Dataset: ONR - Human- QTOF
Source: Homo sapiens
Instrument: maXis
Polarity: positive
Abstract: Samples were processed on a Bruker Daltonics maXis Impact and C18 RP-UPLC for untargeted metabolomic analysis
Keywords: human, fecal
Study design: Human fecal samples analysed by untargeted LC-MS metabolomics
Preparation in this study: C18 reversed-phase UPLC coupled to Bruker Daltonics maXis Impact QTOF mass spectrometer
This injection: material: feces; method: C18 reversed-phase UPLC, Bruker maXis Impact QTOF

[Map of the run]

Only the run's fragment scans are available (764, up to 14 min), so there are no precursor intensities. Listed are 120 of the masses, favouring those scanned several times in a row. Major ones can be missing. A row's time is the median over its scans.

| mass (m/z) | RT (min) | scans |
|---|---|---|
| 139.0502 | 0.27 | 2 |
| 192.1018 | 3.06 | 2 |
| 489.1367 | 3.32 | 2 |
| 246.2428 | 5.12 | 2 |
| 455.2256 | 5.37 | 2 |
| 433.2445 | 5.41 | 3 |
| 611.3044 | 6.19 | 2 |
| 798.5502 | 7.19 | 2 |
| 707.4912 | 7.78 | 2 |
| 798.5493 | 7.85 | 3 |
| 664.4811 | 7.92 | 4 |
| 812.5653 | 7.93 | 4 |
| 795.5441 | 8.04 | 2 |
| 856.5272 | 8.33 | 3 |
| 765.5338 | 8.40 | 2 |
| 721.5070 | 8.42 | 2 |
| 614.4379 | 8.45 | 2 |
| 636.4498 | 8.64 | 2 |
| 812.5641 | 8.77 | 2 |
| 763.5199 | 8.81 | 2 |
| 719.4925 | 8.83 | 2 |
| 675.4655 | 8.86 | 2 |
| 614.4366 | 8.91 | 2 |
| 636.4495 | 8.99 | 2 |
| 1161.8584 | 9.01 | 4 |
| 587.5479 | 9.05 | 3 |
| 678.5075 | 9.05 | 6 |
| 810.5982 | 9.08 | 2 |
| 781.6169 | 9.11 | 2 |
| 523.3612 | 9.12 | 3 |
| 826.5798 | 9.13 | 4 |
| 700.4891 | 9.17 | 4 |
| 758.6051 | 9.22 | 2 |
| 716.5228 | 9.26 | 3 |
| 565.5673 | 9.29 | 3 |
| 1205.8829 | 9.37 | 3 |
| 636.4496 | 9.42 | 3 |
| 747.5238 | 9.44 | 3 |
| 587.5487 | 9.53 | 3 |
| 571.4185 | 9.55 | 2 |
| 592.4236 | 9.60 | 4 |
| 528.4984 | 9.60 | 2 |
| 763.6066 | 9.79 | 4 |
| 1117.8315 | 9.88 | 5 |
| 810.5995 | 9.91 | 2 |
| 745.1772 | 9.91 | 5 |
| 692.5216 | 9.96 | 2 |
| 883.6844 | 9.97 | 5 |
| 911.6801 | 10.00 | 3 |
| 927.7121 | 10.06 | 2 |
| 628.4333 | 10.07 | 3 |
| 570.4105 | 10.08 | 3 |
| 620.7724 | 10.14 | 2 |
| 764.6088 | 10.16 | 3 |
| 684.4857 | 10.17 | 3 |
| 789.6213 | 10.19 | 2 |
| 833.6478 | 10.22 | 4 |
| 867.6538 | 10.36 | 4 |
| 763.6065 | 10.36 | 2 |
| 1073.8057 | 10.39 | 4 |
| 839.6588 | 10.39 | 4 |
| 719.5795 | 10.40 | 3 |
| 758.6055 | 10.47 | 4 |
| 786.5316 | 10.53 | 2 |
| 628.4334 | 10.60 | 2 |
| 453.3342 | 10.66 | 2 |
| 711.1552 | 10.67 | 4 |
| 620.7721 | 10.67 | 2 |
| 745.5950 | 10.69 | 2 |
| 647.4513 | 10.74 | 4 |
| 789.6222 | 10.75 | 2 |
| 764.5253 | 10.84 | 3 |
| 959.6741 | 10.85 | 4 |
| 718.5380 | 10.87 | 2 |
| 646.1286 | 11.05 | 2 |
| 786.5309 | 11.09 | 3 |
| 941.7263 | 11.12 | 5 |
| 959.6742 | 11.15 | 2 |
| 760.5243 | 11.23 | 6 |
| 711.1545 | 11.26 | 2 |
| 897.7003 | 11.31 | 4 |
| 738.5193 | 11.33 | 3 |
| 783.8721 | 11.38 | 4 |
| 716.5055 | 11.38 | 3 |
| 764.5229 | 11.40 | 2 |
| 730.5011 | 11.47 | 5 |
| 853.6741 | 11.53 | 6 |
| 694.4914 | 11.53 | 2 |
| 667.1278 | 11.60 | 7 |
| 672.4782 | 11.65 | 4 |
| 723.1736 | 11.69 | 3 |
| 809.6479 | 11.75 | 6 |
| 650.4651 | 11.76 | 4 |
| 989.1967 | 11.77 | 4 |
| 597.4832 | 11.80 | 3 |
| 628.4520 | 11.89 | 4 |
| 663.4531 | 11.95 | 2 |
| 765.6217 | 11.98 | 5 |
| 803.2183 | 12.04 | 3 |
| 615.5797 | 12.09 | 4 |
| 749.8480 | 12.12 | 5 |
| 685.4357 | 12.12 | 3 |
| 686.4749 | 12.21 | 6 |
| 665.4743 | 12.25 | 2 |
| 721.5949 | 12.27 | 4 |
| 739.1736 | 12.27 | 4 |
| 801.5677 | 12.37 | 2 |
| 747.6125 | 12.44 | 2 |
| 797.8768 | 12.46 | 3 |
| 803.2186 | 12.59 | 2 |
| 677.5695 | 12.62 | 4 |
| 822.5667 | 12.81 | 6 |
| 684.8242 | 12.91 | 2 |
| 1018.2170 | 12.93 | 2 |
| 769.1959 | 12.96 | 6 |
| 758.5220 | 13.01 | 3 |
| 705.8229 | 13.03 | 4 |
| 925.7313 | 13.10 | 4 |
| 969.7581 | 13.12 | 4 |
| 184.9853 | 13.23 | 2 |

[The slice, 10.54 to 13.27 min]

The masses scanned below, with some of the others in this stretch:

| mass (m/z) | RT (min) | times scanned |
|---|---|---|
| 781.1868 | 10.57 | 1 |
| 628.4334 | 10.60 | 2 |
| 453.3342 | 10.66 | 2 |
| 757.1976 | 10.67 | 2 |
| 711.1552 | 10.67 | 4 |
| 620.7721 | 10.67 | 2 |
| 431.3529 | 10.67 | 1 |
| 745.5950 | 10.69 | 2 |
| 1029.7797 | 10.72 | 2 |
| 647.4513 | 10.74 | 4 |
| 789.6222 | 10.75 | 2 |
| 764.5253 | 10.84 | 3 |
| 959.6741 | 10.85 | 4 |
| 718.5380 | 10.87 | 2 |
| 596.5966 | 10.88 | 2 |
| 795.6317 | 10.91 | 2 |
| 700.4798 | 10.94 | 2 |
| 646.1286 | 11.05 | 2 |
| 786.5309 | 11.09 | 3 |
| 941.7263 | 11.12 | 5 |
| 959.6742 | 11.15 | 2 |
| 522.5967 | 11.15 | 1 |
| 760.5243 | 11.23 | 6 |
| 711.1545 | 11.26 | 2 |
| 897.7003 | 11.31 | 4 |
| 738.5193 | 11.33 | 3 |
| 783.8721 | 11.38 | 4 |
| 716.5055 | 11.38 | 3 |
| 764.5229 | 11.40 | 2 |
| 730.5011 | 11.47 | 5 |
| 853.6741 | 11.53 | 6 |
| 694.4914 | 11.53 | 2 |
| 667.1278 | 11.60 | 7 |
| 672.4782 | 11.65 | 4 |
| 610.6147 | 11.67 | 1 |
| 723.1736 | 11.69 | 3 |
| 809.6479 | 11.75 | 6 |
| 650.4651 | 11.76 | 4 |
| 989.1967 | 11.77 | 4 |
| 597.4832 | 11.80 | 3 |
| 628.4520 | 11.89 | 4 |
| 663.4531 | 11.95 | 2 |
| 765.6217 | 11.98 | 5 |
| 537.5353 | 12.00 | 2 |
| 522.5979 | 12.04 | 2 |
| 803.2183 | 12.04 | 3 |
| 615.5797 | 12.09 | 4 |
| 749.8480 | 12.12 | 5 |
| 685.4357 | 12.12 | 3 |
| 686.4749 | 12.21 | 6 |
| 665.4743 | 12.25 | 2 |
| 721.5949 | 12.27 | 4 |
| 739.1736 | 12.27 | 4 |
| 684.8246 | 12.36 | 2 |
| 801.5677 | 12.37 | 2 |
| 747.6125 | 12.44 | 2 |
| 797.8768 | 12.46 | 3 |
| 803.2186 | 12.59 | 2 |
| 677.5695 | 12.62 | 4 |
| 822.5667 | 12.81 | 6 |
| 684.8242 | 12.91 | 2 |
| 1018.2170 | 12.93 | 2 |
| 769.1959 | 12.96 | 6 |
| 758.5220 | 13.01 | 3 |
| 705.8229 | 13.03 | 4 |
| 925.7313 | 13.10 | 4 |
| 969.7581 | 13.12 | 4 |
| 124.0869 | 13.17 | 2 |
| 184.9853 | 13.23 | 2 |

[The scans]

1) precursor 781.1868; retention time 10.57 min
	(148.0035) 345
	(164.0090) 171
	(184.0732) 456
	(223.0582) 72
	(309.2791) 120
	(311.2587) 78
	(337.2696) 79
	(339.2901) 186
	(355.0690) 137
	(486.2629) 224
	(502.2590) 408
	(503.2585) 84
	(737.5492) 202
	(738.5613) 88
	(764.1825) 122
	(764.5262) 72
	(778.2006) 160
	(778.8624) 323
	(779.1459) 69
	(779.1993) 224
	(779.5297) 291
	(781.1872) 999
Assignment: Likely siloxane background ion. This scan alone may not settle the call.

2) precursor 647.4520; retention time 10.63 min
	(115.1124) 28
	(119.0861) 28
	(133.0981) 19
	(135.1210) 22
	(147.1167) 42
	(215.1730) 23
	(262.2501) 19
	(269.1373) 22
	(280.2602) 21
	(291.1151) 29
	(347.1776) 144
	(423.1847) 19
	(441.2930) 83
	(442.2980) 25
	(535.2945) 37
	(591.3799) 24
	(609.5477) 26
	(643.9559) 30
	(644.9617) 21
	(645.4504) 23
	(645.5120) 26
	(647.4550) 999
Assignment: Low-mass fragments fit 147.1167 C11H15+, 119.0861 C9H11+, 115.1124 C7H15O+.

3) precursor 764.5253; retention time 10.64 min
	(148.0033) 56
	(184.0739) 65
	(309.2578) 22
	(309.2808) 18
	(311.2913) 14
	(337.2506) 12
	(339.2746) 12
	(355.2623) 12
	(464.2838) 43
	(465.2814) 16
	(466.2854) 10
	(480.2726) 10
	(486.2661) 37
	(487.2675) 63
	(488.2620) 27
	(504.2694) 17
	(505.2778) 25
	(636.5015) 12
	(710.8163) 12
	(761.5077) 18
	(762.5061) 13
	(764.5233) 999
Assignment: Best ion formula, uncertain: C43H75NO8P+.

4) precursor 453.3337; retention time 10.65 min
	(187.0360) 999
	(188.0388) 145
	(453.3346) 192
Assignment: Best ion formula, uncertain: C28H46NaO3+. This ion alone may not settle the call.
Annotated peaks:
m/z 453.3346 precursor
m/z 187.0360 C9H8NaO3+

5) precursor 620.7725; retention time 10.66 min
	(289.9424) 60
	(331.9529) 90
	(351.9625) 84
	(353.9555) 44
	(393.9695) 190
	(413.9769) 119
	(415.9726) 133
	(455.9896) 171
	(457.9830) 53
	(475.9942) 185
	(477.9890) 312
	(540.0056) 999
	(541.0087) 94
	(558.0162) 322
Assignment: Likely inorganic or metal-containing ion.

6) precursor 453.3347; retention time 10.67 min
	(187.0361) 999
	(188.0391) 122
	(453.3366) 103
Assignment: Best ion formula, uncertain: C28H46NaO3+.
Structure candidates for C28H46O3 [M+Na]+, most likely first:
Cc1c(O)cc2c(c1C=O)OC(C)(CCCC(C)CCCC(C)CCCC(C)C)CC2: 0.11
Cc1cc(O)c(C=O)c2c1OC(C)(CCCC(C)CCCC(C)CCCC(C)C)CC2: 0.10
CC(=O)c1c(O)ccc2c1OC(C)(CCCC(C)CCCC(C)CCCC(C)C)CC2: 0.06
CC(=O)c1cc2c(cc1O)OC(C)(CCCC(C)CCCC(C)CCCC(C)C)CC2: 0.04
other: 0.69
Annotated peaks:
m/z 453.3366 precursor
m/z 187.0361 C9H8NaO3+

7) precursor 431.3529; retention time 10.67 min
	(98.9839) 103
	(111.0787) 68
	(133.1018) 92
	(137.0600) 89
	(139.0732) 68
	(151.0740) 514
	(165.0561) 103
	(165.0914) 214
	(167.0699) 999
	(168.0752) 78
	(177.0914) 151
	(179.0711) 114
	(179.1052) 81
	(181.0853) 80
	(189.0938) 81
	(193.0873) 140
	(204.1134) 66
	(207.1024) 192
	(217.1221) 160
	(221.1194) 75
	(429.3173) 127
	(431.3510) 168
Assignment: Best ion formula, uncertain: C28H47O3+.
Structure candidates for C28H46O3 [M+H]+, most likely first:
CC1=C(C)C2=C(CCC(C)(CCCC(C)CCCC(C)CCCC(C)C)O2)C(=O)C1=O: 0.11
CC(=CCC1=C(O)C(C)=C(C)C(=O)C1=O)CCCC(C)CCCC(C)CCCC(C)C: 0.06
Cc1c(O)cc2c(c1C)OC(C)(CCCC(C)CCCC(C)CCCC(C)C)CC2=O: 0.05
Cc1c(O)cc2c(c1C=O)OC(C)(CCCC(C)CCCC(C)CCCC(C)C)CC2: 0.03
other: 0.75
Annotated peaks:
m/z 431.3510 precursor
m/z 217.1221 C14H17O2+
m/z 207.1024 C12H15O3+
m/z 193.0873 C11H13O3+
m/z 181.0853 C10H13O3+
m/z 179.0711 C10H11O3+
m/z 177.0914 C11H13O2+
m/z 167.0699 C9H11O3+
m/z 165.0914 C10H13O2+
m/z 137.0600 C8H9O2+
m/z 133.1018 C10H13+

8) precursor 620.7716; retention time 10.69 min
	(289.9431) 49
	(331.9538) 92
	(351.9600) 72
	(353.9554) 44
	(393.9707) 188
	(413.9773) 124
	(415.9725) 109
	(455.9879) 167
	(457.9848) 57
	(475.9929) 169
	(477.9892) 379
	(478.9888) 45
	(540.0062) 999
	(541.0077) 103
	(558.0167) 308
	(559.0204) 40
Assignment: Likely inorganic or metal-containing ion.

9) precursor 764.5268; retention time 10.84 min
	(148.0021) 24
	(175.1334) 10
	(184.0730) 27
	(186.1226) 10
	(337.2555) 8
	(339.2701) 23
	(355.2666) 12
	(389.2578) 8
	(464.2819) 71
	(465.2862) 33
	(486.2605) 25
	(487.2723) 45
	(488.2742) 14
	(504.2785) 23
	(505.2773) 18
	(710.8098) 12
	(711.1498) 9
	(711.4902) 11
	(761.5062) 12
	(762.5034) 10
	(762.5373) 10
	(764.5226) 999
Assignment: Best ion formula, uncertain: C43H75NO8P+. This scan alone may not settle the call.

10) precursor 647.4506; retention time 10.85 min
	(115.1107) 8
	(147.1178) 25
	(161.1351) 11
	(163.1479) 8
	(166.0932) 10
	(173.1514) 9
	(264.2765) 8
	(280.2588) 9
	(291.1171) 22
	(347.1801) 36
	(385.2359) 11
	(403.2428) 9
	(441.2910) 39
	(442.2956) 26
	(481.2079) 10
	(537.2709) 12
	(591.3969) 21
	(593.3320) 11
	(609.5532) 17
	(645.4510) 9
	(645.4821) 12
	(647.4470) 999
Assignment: Low-mass fragments fit 163.1479 C12H19+, 147.1178 C11H15+.

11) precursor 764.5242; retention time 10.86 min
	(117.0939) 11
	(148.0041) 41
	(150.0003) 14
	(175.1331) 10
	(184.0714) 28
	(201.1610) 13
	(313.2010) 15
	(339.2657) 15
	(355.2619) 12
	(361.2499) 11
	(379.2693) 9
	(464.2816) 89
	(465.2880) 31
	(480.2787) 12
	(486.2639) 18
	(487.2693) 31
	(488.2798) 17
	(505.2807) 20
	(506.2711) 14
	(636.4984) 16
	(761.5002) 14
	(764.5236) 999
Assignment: Best ion formula, uncertain: C43H75NO8P+.

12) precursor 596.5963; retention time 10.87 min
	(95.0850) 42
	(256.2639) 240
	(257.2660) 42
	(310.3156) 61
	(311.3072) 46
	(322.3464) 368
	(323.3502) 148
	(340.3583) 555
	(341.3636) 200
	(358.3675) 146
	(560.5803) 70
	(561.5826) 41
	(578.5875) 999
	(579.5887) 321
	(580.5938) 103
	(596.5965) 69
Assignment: Tentatively the lipid Cer 38:0;O2 (C38H77NO3, [M+H]+).
Annotated peaks:
m/z 596.5965 precursor
m/z 578.5875 C38H76NO2+ loss of H2O
m/z 560.5803 C38H74NO+ loss of 2 H2O
m/z 358.3675 C22H48NO2+
m/z 340.3583 C22H46NO+
m/z 322.3464 C22H44N+
m/z 256.2639 C16H34NO+
m/z 95.0850 C7H11+

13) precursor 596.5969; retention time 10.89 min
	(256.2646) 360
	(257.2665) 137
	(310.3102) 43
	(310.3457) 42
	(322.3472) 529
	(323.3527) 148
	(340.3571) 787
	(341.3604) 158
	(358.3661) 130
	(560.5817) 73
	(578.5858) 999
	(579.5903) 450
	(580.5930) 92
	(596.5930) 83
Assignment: Tentatively the lipid Cer 38:0;O2 (C38H77NO3, [M+H]+).
Annotated peaks:
m/z 596.5930 precursor
m/z 578.5858 C38H76NO2+ loss of H2O
m/z 358.3661 C22H48NO2+
m/z 340.3571 C22H46NO+
m/z 322.3472 C22H44N+
m/z 310.3457 C21H44N+
m/z 310.3102 C20H40NO+
m/z 256.2646 C16H34NO+

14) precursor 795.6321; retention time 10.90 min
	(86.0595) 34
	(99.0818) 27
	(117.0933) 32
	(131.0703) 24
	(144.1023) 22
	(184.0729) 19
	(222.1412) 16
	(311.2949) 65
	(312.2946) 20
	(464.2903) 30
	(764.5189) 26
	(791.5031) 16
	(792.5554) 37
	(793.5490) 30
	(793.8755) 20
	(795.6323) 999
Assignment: Low-mass fragments fit 99.0818 C6H11O+, 86.0595 C4H8NO+.

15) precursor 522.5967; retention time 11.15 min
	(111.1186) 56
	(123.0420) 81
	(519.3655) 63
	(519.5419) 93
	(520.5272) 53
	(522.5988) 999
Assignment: Best ion formula, uncertain: C36H76N+.

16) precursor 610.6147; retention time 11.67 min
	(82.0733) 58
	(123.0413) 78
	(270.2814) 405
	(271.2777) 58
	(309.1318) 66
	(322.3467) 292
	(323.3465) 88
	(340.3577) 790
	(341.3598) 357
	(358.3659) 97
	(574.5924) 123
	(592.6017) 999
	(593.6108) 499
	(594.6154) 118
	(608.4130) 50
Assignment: Tentatively the lipid Cer 39:0;O2 (C39H79NO3, [M+H]+).
Annotated peaks:
m/z 592.6017 C39H78NO2+ loss of H2O
m/z 574.5924 C39H76NO+ loss of 2 H2O
m/z 358.3659 C22H48NO2+
m/z 340.3577 C22H46NO+
m/z 322.3467 C22H44N+
m/z 270.2814 C17H36NO+

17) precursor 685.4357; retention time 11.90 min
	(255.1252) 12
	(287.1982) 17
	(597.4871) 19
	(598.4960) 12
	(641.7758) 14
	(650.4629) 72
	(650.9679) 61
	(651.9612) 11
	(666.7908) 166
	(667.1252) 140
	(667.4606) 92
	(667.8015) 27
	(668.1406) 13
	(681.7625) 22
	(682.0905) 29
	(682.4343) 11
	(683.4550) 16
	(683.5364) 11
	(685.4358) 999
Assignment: The ion is C42H63NaO4P+. This ion alone may not settle the call.

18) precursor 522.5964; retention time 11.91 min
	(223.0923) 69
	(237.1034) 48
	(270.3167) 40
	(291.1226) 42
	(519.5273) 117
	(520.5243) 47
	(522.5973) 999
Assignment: Best ion formula, uncertain: C36H76N+.

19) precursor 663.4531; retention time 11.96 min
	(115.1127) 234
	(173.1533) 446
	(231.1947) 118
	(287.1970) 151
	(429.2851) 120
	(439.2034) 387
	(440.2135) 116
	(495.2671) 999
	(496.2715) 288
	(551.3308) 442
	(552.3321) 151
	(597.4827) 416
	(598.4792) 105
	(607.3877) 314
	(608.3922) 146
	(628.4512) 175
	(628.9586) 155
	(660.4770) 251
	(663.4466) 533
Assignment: Precursor loses C4H8 to 607.3877. Low-mass fragments fit 115.1127 C7H15O+. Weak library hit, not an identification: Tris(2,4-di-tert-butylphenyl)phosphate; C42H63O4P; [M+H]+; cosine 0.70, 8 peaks.

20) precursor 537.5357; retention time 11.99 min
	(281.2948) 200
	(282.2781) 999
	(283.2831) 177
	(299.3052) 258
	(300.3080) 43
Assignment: [M+H]+ of C34H68N2O2; a weak lead is N-[2-(hexadecanoylamino)ethyl]hexadecanamide, CCCCCCCCCCCCCCCC(=O)NCCNC(=O)CCCCCCCCCCCCCCC or something close to it. Likely class: Fatty Acyls.
Annotated peaks:
m/z 299.3052 C18H39N2O+
m/z 282.2781 C18H36NO+
m/z 281.2948 C18H37N2+

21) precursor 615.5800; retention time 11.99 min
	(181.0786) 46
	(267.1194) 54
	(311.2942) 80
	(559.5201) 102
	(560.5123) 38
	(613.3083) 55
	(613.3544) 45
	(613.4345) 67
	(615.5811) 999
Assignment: Likely inorganic or metal-containing ion. This scan alone may not settle the call.

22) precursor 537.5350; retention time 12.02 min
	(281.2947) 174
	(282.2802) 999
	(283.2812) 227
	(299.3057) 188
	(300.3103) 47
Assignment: [M+H]+ of C34H68N2O2; a weak lead is N-[2-(hexadecanoylamino)ethyl]hexadecanamide, CCCCCCCCCCCCCCCC(=O)NCCNC(=O)CCCCCCCCCCCCCCC or something close to it. Likely class: Fatty Acyls.
Annotated peaks:
m/z 299.3057 C18H39N2O+
m/z 282.2802 C18H36NO+
m/z 281.2947 C18H37N2+

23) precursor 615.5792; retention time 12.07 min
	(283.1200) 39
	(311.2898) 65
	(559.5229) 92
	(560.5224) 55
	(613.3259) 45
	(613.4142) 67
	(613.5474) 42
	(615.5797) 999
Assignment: Likely inorganic or metal-containing ion. This scan alone may not settle the call.

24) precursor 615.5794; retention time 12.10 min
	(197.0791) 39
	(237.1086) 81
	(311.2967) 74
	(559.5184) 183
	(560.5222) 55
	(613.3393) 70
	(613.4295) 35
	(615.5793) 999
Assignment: Likely inorganic or metal-containing ion. This scan alone may not settle the call.

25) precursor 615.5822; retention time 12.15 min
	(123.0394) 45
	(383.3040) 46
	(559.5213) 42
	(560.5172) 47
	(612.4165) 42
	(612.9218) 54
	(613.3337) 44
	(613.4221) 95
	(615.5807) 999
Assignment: Likely inorganic or metal-containing ion. This scan alone may not settle the call.

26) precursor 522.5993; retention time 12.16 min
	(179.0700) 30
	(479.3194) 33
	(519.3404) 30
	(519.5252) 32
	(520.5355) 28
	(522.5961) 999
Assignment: Best ion formula, uncertain: C36H76N+.

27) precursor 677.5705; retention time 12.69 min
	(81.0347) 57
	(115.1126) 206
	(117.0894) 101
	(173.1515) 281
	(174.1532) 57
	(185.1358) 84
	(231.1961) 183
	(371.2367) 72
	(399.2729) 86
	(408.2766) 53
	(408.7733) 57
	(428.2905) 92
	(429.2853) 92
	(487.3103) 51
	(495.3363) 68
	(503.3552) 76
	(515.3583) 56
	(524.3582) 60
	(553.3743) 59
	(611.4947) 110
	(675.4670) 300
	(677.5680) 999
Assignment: Low-mass fragments fit 115.1126 C7H15O+, 81.0347 C5H5O+.

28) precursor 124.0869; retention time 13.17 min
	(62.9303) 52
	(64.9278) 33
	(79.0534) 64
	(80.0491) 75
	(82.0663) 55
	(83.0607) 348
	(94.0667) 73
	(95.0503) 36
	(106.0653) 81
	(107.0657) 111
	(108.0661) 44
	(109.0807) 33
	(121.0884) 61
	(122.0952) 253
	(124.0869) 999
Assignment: The ion is C6H10N3+.

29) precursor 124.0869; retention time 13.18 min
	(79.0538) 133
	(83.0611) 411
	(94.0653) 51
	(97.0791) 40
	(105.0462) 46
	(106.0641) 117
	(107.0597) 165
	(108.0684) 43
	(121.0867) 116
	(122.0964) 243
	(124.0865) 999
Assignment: The ion is C6H10N3+.

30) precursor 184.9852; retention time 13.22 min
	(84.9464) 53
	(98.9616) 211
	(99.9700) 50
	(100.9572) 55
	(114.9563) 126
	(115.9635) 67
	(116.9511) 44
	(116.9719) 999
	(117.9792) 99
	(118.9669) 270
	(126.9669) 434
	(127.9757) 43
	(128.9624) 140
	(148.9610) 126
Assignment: Likely inorganic or metal-containing ion.

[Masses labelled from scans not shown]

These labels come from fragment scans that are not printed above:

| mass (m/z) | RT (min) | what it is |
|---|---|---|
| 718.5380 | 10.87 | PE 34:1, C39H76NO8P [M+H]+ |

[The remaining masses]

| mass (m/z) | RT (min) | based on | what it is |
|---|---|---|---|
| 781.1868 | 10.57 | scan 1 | probably a siloxane background ion |
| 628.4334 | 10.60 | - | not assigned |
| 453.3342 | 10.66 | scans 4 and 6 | tentatively C28H46NaO3+ |
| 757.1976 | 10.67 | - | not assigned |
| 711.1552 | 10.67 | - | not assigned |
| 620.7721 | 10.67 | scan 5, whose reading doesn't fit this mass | not assigned |
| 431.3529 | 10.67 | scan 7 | tentatively C28H47O3+ |
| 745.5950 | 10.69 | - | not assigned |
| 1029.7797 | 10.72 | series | likely an ethoxylated polymer, in a series with steps of C2H4O |
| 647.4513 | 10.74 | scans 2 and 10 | not assigned |
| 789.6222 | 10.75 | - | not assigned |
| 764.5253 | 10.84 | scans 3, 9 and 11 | tentatively C43H75NO8P+ |
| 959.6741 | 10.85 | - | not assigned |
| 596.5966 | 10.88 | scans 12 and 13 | tentatively Cer 38:0;O2, C38H77NO3 [M+H]+ |
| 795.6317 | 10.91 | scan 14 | not assigned |
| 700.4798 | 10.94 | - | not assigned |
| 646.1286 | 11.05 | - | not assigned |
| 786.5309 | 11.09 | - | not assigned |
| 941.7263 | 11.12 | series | likely an ethoxylated polymer, in a series with steps of C2H4O |
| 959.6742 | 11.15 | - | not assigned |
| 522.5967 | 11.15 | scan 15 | tentatively C36H76N+ |
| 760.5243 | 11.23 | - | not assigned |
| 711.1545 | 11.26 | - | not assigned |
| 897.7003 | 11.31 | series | likely an ethoxylated polymer, in a series with steps of C2H4O |
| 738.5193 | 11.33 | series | likely an ethoxylated polymer, in a series with steps of C2H4O |
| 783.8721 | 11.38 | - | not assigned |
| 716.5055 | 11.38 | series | likely an ethoxylated polymer, in a series with steps of C2H4O |
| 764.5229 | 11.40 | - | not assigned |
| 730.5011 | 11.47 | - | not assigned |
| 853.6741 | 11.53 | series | likely an ethoxylated polymer, in a series with steps of C2H4O |
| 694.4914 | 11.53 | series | likely an ethoxylated polymer, in a series with steps of C2H4O |
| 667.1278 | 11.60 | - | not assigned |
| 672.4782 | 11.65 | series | likely an ethoxylated polymer, in a series with steps of C2H4O |
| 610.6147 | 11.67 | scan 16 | tentatively Cer 39:0;O2, C39H79NO3 [M+H]+ |
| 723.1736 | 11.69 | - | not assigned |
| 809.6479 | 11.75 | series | likely an ethoxylated polymer, in a series with steps of C2H4O |
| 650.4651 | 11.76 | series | likely an ethoxylated polymer, in a series with steps of C2H4O |
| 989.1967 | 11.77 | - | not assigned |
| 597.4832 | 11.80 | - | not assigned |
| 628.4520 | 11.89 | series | likely an ethoxylated polymer, in a series with steps of C2H4O |
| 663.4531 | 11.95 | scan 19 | not assigned |
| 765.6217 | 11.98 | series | likely an ethoxylated polymer, in a series with steps of C2H4O |
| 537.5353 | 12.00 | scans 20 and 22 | tentatively N-[2-(hexadecanoylamino)ethyl]hexadecanamide or an isomer, C34H68N2O2 [M+H]+, usually a lab contaminant |
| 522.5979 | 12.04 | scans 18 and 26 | tentatively C36H76N+ |
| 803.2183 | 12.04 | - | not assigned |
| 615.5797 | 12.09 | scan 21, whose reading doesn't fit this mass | not assigned |
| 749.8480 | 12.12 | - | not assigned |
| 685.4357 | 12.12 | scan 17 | probably C42H63NaO4P+ |
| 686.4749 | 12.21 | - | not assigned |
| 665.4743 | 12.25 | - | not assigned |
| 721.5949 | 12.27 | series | likely an ethoxylated polymer, in a series with steps of C2H4O |
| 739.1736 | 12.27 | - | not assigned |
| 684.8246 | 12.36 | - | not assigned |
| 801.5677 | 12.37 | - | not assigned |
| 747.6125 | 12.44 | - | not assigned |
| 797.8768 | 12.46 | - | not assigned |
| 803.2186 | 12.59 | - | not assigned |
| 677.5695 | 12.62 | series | likely an ethoxylated polymer, in a series with steps of C2H4O |
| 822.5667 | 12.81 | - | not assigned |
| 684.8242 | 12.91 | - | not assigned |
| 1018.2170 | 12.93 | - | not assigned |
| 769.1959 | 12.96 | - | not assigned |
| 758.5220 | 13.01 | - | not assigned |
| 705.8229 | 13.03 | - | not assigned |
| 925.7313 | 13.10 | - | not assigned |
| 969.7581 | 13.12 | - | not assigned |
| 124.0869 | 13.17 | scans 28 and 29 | probably C6H10N3+ |
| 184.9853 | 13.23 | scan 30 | probably an inorganic or metal-containing ion |